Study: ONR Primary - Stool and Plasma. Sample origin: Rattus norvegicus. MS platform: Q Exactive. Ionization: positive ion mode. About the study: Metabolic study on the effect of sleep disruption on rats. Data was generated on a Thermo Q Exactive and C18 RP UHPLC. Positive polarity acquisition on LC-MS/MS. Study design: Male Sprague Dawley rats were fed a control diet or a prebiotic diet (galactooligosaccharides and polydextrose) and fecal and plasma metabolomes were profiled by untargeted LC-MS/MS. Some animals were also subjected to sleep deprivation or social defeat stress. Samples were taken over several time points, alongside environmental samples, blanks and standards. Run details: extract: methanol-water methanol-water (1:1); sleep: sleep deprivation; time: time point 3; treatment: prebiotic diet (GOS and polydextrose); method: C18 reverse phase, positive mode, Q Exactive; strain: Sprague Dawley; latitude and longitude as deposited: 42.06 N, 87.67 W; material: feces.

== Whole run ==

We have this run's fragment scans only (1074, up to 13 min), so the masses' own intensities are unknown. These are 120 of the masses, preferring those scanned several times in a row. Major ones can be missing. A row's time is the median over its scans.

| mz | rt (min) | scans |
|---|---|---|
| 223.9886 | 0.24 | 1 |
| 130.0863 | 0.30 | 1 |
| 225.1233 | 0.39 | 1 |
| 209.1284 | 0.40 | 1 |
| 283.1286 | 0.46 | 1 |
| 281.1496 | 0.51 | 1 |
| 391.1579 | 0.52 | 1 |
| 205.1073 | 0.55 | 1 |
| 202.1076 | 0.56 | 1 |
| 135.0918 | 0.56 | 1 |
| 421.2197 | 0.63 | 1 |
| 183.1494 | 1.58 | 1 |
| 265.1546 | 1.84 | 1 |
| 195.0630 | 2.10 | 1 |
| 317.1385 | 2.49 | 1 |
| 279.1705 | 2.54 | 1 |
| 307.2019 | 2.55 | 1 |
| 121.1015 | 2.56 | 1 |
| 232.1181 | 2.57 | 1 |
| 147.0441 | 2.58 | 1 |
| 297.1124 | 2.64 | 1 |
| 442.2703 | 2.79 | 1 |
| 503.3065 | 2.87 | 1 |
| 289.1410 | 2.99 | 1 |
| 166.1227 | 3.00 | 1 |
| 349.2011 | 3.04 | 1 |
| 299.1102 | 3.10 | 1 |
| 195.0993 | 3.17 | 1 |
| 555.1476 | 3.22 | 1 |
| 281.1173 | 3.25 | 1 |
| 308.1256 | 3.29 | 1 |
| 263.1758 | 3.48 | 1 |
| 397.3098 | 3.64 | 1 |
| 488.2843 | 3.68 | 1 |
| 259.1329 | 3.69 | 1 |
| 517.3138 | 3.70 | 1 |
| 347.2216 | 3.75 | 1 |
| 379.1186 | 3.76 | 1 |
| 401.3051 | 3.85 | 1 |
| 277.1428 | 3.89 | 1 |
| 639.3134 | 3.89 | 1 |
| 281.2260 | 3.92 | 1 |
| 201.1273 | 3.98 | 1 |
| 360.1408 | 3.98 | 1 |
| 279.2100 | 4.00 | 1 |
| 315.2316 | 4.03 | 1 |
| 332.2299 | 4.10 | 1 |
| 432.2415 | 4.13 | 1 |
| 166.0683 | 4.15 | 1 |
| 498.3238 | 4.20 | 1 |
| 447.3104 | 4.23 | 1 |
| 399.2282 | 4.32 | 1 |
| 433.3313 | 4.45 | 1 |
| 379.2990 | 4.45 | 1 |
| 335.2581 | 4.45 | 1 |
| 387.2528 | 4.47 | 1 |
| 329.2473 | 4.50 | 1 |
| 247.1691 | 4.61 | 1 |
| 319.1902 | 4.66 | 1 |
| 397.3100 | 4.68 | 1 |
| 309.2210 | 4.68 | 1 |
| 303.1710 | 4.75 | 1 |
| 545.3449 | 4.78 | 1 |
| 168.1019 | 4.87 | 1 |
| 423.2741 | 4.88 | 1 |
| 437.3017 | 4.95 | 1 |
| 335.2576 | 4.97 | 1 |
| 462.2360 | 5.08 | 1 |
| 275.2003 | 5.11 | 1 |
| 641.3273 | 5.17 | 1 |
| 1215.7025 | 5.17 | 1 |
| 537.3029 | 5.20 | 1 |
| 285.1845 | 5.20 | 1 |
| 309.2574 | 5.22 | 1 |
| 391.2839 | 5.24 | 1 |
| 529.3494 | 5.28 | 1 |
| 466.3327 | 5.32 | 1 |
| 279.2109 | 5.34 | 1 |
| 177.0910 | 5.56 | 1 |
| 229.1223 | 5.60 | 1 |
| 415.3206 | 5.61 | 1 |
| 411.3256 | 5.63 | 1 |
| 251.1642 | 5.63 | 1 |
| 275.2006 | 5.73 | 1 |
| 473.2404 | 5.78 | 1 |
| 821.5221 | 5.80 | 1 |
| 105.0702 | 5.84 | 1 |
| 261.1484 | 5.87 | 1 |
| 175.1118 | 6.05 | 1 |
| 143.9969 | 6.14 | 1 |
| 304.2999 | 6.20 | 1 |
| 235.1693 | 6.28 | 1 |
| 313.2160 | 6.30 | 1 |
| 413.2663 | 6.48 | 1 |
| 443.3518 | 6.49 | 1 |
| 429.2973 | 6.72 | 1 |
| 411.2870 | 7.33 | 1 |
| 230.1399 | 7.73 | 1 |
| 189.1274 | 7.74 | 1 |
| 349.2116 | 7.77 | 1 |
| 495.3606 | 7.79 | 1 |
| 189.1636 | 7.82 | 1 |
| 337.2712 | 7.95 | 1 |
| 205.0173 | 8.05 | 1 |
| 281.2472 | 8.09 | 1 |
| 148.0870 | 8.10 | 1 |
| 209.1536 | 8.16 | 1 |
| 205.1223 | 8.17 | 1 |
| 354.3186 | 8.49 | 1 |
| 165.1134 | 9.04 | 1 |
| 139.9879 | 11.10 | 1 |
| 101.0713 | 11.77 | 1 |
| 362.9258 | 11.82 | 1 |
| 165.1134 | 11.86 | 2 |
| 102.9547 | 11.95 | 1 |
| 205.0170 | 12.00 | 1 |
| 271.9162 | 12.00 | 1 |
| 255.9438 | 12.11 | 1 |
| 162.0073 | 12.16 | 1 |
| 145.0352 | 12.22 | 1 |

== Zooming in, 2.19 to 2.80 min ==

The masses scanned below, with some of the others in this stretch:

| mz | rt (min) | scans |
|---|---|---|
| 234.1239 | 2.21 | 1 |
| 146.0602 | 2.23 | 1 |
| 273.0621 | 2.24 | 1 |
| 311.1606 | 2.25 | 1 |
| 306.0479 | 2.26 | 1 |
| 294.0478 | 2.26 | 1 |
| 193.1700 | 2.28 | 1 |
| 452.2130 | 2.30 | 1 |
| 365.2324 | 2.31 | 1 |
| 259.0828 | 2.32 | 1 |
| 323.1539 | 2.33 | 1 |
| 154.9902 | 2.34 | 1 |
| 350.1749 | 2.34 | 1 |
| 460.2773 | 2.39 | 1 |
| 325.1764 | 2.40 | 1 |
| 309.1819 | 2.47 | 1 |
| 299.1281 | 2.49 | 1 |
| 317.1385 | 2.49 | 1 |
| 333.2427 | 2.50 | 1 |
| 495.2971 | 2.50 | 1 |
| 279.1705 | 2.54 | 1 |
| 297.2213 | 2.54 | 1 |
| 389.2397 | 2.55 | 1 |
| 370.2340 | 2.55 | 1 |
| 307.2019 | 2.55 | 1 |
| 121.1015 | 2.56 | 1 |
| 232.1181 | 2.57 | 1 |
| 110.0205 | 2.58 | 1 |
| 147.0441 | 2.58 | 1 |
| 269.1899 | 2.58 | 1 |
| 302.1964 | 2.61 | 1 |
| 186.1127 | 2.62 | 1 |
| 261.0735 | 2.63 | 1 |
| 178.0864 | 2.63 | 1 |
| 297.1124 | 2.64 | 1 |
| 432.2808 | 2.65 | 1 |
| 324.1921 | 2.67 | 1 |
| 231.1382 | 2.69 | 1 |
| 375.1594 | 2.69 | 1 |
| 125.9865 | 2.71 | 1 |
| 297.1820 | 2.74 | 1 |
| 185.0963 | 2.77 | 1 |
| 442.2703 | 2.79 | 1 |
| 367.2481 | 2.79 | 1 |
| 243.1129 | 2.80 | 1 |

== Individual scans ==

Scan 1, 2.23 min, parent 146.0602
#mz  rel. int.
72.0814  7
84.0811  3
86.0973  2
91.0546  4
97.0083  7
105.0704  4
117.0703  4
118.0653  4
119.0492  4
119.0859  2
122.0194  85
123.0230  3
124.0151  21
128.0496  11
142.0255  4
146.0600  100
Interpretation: Ion formula C9H8NO+; adduct and structure open.

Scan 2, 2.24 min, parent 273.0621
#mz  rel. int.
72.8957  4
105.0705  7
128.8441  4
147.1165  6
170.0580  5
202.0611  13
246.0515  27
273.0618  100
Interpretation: Best ion formula, uncertain: C12H9N4O4+. A better scan would help confirm this.
Structure candidates for C12H8N4O4 [M+H]+, most likely first:
  10-methyl-2,4-dioxobenzo[g]pteridine-7-carboxylic acid, Cn1c2nc(=O)[nH]c(=O)c-2nc2cc(C(=O)O)ccc21 0.07
  8-methyl-2,4-dioxo-1H-benzo[g]pteridine-7-carboxylic acid, Cc1cc2nc3[nH]c(=O)[nH]c(=O)c3nc2cc1C(=O)O 0.04
  7-methyl-2,4-dioxo-1H-benzo[g]pteridine-8-carboxylic acid, Cc1cc2nc3c(=O)[nH]c(=O)[nH]c3nc2cc1C(=O)O 0.03
  something else 0.86
Fragment ions:
  170.0580 C9H6N4+•
  202.0611 C10H8N3O2+ loss of C2HNO2
  246.0515 C11H8N3O4+ loss of HCN
  273.0618 precursor

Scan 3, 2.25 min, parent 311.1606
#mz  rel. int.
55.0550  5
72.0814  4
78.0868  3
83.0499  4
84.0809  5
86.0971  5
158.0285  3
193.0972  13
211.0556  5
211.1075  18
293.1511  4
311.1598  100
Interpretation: Neutral losses: H2O to 293.1511. By mass alone: 84.0809 C5H10N+, 72.0814 C4H10N+. Commonly read as 84.0809 (lysine or pipecolate immonium), though other structures fit. Tentative formulas, best first: C15H23N2O5+, score 0.38.

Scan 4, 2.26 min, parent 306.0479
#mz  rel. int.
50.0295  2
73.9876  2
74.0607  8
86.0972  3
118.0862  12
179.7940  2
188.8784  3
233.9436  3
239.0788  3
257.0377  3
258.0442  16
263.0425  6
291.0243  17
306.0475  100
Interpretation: Neutral losses: HNCO to 263.0425, CH4S to 258.0442. By mass alone: 118.0862 C5H12NO2+.

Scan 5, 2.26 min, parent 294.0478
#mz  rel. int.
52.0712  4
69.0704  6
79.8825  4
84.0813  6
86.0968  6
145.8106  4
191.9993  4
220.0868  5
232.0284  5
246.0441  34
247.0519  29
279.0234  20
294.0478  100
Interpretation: Neutral losses: CH4S to 246.0441. By mass alone: 86.0968 C5H12N+, 84.0813 C5H10N+, 69.0704 C5H9+. Commonly read as 86.0968 (leucine or isoleucine immonium), 84.0813 (lysine or pipecolate immonium), though other structures fit.

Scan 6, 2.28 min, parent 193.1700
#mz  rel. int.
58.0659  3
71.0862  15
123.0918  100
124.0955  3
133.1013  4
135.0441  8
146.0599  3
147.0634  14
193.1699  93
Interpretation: Best ion formula, uncertain: C12H21N2+.
Fragment ions:
  71.0862 C5H11+
  123.0918 C7H11N2+ loss of C5H10
  193.1699 precursor

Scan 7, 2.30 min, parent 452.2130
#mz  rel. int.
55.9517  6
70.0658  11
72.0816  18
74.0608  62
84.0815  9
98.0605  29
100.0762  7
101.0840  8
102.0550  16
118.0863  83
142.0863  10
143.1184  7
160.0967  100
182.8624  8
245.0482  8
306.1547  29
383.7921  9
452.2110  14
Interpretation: Neutral losses: C6H10O4 to 306.1547. By mass alone: 160.0967 C7H14NO3+, 143.1184 C7H15N2O+, 142.0863 C7H12NO2+, 118.0863 C5H12NO2+, 102.0550 C4H8NO2+, 100.0762 C5H10NO+, 98.0605 C5H8NO+.

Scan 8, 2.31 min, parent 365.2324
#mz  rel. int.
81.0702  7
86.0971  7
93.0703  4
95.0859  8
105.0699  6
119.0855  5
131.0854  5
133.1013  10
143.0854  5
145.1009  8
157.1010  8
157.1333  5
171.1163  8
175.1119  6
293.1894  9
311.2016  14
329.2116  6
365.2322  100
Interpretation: Neutral losses: 2 H2O to 329.2116, 3 H2O to 311.2016. By mass alone: 157.1333 C8H17N2O+, 157.1010 C12H13+, 145.1009 C11H13+, 143.0854 C11H11+, 133.1013 C10H13+, 131.0854 C10H11+, 119.0855 C9H11+, 105.0699 C8H9+, 95.0859 C7H11+, 93.0703 C7H9+, 86.0971 C5H12N+, 81.0702 C6H9+. Commonly read as 86.0971 (leucine or isoleucine immonium), though other structures fit.

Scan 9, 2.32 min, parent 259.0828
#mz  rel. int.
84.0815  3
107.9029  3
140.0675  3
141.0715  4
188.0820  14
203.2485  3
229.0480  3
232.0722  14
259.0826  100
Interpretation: C12H11N4O3+; most likely C12H10N4O3 as [M+H]+. No structure assigned. Class: Pteridines and derivatives. A better scan would help confirm this.
Structure candidates for C12H10N4O3 [M+H]+, most likely first:
  8-methoxy-7-methyl-1H-benzo[g]pteridine-2,4-dione, COc1cc2nc3[nH]c(=O)[nH]c(=O)c3nc2cc1C 0.09
  11-hydroxylumichrome, Cc1cc2nc3[nH]c(=O)[nH]c(=O)c3nc2cc1CO 0.06
  something else 0.85
Fragment ions:
  188.0820 C10H10N3O+ loss of C2HNO2
  229.0480 C11H7N3O3+•
  232.0722 C11H10N3O3+ loss of HCN
  259.0826 precursor

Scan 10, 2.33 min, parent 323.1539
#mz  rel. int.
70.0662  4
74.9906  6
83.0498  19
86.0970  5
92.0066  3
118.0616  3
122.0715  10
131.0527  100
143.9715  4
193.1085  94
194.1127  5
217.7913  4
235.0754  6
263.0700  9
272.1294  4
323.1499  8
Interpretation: By mass alone: 122.0715 C6H8N3+. Tentative formulas, best first: C15H23N4O2S+, score 0.25.

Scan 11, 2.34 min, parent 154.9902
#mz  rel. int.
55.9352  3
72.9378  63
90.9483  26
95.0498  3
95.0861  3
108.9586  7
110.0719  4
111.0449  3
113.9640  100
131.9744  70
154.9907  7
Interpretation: Likely inorganic or metal-containing ion.

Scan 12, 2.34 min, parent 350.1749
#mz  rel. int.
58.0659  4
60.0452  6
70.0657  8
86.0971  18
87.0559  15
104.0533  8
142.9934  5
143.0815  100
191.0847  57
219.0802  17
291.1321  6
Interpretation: C14H28N3O5S+; most likely C14H27N3O5S as [M+H]+. No structure assigned. Class: Carboxylic acids and derivatives.
Structure candidates for C14H27N3O5S [M+H]+, most likely first:
  Ser-Met-Leu, CSCCC(NC(=O)C(N)CO)C(=O)NC(CC(C)C)C(=O)O 0.20
  Ser-Met-Ile, CCC(C)C(NC(=O)C(CCSC)NC(=O)C(N)CO)C(=O)O 0.10
  something else 0.70
Fragment ions:
  60.0452 C2H6NO+
  70.0657 C4H8N+
  86.0971 C5H12N+
  87.0559 C3H7N2O+
  104.0533 C4H10NS+
  143.0815 C6H11N2O2+
  191.0847 C7H15N2O2S+
  219.0802 C8H15N2O3S+

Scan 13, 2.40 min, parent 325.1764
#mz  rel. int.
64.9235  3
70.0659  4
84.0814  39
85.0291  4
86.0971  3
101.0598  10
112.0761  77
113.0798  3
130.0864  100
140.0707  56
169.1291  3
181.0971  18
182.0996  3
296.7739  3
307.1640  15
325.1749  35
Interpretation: Best ion formula, uncertain: C16H25N2O5+.
Fragment ions:
  84.0814 C5H10N+
  85.0291 C4H5O2+
  101.0598 C5H9O2+
  112.0761 C6H10NO+
  130.0864 C6H12NO2+
  140.0707 C7H10NO2+
  181.0971 C9H13N2O2+
  325.1749 precursor

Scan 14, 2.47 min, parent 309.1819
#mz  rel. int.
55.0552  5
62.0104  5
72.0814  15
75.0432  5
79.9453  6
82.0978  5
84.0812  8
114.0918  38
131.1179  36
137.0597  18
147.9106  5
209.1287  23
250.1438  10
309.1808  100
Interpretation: Best ion formula, uncertain: C16H25N2O4+. A better scan would help confirm this.
Fragment ions:
  55.0552 C4H7+
  72.0814 C4H10N+
  75.0432 C3H7O2+
  84.0812 C5H10N+
  114.0918 C6H12NO+
  131.1179 C6H15N2O+
  137.0597 C8H9O2+
  209.1287 C11H17N2O2+
  250.1438 C14H20NO3+ loss of C2H5NO
  309.1808 precursor

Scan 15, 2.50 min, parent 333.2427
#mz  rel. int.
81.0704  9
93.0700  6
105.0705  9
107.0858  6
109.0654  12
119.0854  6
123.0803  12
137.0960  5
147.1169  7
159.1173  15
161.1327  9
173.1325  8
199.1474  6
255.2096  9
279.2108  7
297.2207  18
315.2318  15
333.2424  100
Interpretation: C21H33O3+; most likely C21H32O3 as [M+H]+. No structure assigned. Class: Steroids and steroid derivatives.
Structure candidates for C21H32O3 [M+H]+, most likely first:
  CC(=O)C1=CCC2C3CCC4CC(O)C(O)CC4(C)C3CCC12C 0.09
  5beta-dihydrodeoxycorticosterone, CC12CCC(=O)CC1CCC1C2CCC2(C)C(C(=O)CO)CCC12 0.06
  Alfaxalone, CC(=O)C1CCC2C3CCC4CC(O)CCC4(C)C3C(=O)CC12C 0.06
  CC(=O)C1=CC(O)C2C3CCC4CC(O)CCC4(C)C3CCC12C 0.04
  CC(=O)C1=CCC2C3CC(O)C4CC(O)CCC4(C)C3CCC12C 0.04
  something else 0.71
Fragment ions:
  81.0704 C6H9+
  93.0700 C7H9+
  105.0705 C8H9+
  107.0858 C8H11+
  109.0654 C7H9O+
  119.0854 C9H11+
  123.0803 C8H11O+
  137.0960 C9H13O+
  147.1169 C11H15+
  159.1173 C12H15+
  161.1327 C12H17+
  173.1325 C13H17+
  279.2108 C21H27+ loss of 3 H2O
  297.2207 C21H29O+ loss of 2 H2O
  315.2318 C21H31O2+ loss of H2O
  333.2424 precursor

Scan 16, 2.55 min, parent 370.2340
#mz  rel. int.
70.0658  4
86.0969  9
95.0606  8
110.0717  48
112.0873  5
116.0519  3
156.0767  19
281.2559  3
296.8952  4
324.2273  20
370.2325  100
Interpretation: Best ion formula, uncertain: C18H32N3O5+. Class: Carboxylic acids and derivatives.
Fragment ions:
  70.0658 C4H8N+
  86.0969 C5H12N+
  95.0606 C5H7N2+
  110.0717 C5H8N3+
  112.0873 C5H10N3+
  156.0767 C6H10N3O2+
  370.2325 precursor

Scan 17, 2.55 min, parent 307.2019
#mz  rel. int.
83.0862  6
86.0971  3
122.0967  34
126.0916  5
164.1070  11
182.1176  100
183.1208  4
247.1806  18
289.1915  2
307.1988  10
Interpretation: Best ion formula, uncertain: C17H27N2O3+.
Fragment ions:
  83.0862 C6H11+
  122.0967 C8H12N+
  126.0916 C7H12NO+
  164.1070 C10H14NO+
  182.1176 C10H16NO2+
  247.1806 C15H23N2O+ loss of C2H4O2
  307.1988 precursor

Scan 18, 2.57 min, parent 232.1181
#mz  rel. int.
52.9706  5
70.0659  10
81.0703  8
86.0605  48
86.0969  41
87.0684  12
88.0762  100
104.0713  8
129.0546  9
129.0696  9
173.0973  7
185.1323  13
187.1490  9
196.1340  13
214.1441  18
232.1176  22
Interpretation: Ion formula C10H18NO5+; adduct and structure open. A better scan would help confirm this.
Fragment ions:
  70.0659 C4H8N+
  81.0703 C6H9+
  86.0605 C4H8NO+
  86.0969 C5H12N+
  88.0762 C4H10NO+
  104.0713 C4H10NO2+
  129.0546 C6H9O3+
  232.1176 precursor

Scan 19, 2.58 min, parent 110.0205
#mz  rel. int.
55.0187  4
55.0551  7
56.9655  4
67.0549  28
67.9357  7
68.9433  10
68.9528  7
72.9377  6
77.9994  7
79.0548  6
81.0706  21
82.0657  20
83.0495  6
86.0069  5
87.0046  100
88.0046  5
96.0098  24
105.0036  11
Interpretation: Likely inorganic or metal-containing ion. A better scan would help confirm this.

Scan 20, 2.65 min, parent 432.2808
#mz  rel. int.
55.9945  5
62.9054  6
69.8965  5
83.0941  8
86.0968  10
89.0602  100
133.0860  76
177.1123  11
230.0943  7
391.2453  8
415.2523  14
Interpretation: [M+NH4]+ of C18H38O10, probably Nonaethylene glycol, OCCOCCOCCOCCOCCOCCOCCOCCOCCO. Class: Organooxygen compounds.
Structure candidates for C18H38O10 [M+NH4]+, most likely first:
  Nonaethylene glycol, OCCOCCOCCOCCOCCOCCOCCOCCOCCO 0.85
  something else 0.15
Fragment ions:
  89.0602 C4H9O2+ from *CCOCCO
  133.0860 C6H13O3+ from *CCOCCOCCO
  177.1123 C8H17O4+ from *CCOCCOCCOCCO

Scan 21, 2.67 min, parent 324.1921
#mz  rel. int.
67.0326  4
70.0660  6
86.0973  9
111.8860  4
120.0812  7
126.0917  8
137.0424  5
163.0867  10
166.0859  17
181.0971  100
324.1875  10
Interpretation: By mass alone: 126.0917 C7H12NO+, 120.0812 C8H10N+. Tentative formulas, best first: C16H26N3O4+, score 0.24.

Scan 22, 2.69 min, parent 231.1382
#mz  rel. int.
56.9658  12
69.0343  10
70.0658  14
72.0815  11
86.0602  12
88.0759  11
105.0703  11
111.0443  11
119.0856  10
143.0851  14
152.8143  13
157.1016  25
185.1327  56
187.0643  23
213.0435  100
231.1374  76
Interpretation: Neutral losses: CH2O2 to 185.1327. By mass alone: 157.1016 C12H13+, 119.0856 C9H11+, 111.0443 C6H7O2+, 105.0703 C8H9+.

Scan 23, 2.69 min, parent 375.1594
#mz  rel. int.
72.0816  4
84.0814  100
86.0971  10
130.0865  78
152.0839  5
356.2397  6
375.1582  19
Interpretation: By mass alone: 130.0865 C6H12NO2+, 84.0814 C5H10N+. Commonly read as 84.0814 (lysine or pipecolate immonium), though other structures fit.

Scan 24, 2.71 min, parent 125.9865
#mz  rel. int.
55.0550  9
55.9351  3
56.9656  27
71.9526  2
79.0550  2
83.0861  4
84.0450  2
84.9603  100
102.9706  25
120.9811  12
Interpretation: Likely calcium adduct ion: CaC3H4NO2+.

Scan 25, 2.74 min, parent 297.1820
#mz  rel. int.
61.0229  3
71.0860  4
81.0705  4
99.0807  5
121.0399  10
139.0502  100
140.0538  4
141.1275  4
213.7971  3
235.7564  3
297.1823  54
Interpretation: Best ion formula, uncertain: C15H25N2O4+. Possibly formed in the source.
Fragment ions:
  81.0705 C6H9+
  99.0807 C6H11O+
  121.0399 C6H5N2O+
  139.0502 C6H7N2O2+
  141.1275 C9H17O+
  297.1823 precursor

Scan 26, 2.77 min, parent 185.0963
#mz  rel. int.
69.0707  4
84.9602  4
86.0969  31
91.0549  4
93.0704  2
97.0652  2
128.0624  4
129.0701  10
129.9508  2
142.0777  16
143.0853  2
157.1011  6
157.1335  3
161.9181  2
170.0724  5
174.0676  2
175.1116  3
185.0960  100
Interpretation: Neutral losses: CO to 157.1011. By mass alone: 157.1011 C12H13+, 143.0853 C11H11+, 129.0701 C10H9+, 93.0704 C7H9+, 91.0549 C7H7+.

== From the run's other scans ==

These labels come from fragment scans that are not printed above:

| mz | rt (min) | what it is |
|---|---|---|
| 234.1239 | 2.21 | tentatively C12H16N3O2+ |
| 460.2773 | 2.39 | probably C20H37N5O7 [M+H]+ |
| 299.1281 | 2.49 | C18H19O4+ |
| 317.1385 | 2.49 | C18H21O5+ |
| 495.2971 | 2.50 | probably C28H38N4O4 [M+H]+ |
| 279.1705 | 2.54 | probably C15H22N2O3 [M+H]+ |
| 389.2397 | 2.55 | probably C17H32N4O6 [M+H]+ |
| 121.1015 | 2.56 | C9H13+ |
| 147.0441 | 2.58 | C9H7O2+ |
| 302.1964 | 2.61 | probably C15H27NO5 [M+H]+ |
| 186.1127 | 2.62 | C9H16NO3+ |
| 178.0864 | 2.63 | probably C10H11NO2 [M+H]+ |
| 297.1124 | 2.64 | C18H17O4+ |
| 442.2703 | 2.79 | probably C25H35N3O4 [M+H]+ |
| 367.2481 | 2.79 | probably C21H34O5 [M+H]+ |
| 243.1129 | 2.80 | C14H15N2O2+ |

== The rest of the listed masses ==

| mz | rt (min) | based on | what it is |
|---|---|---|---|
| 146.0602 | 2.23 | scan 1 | probably C9H8NO+ |
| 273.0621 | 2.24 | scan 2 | tentatively C12H9N4O4+ |
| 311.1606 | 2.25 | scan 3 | unknown |
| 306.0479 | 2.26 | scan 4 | unknown |
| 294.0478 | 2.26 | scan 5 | unknown |
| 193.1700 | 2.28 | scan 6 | tentatively C12H21N2+ |
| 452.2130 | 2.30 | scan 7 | unknown |
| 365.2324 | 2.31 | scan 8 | unknown |
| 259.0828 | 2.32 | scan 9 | probably C12H10N4O3 [M+H]+ |
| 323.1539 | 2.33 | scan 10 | unknown |
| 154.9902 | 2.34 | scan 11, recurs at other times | probably an inorganic or metal-containing ion (perhaps background, or a peak's tail) |
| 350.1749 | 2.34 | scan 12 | probably C14H27N3O5S [M+H]+ |
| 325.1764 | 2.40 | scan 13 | tentatively C16H25N2O5+ |
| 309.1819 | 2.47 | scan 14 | tentatively C16H25N2O4+ |
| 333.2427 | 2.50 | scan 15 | probably C21H32O3 [M+H]+ |
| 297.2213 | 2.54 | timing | probably [M+H-2H2O]+ of the molecule that gives 333.2427 (C21H32O3) |
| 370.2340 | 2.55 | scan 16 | tentatively C18H32N3O5+ |
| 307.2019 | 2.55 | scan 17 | tentatively C17H27N2O3+ |
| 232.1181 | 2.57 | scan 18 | probably C10H18NO5+ |
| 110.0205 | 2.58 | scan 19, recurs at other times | probably an inorganic or metal-containing ion (perhaps background, or a peak's tail) |
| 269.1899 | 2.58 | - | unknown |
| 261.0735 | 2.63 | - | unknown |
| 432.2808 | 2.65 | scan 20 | likely Nonaethylene glycol, C18H38O10 [M+NH4]+, usually a lab contaminant |
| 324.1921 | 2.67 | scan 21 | unknown |
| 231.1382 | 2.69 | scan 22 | unknown |
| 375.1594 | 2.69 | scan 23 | unknown |
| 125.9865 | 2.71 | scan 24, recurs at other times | probably a calcium adduct ion (perhaps background, or a peak's tail) |
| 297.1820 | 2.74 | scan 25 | tentatively C15H25N2O4+ |
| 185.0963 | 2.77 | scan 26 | unknown |

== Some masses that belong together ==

- At 2.50 min, 2 masses probably come from one molecule, C21H32O3: 333.2427 [M+H]+ and 297.2213 [M+H-2H2O]+.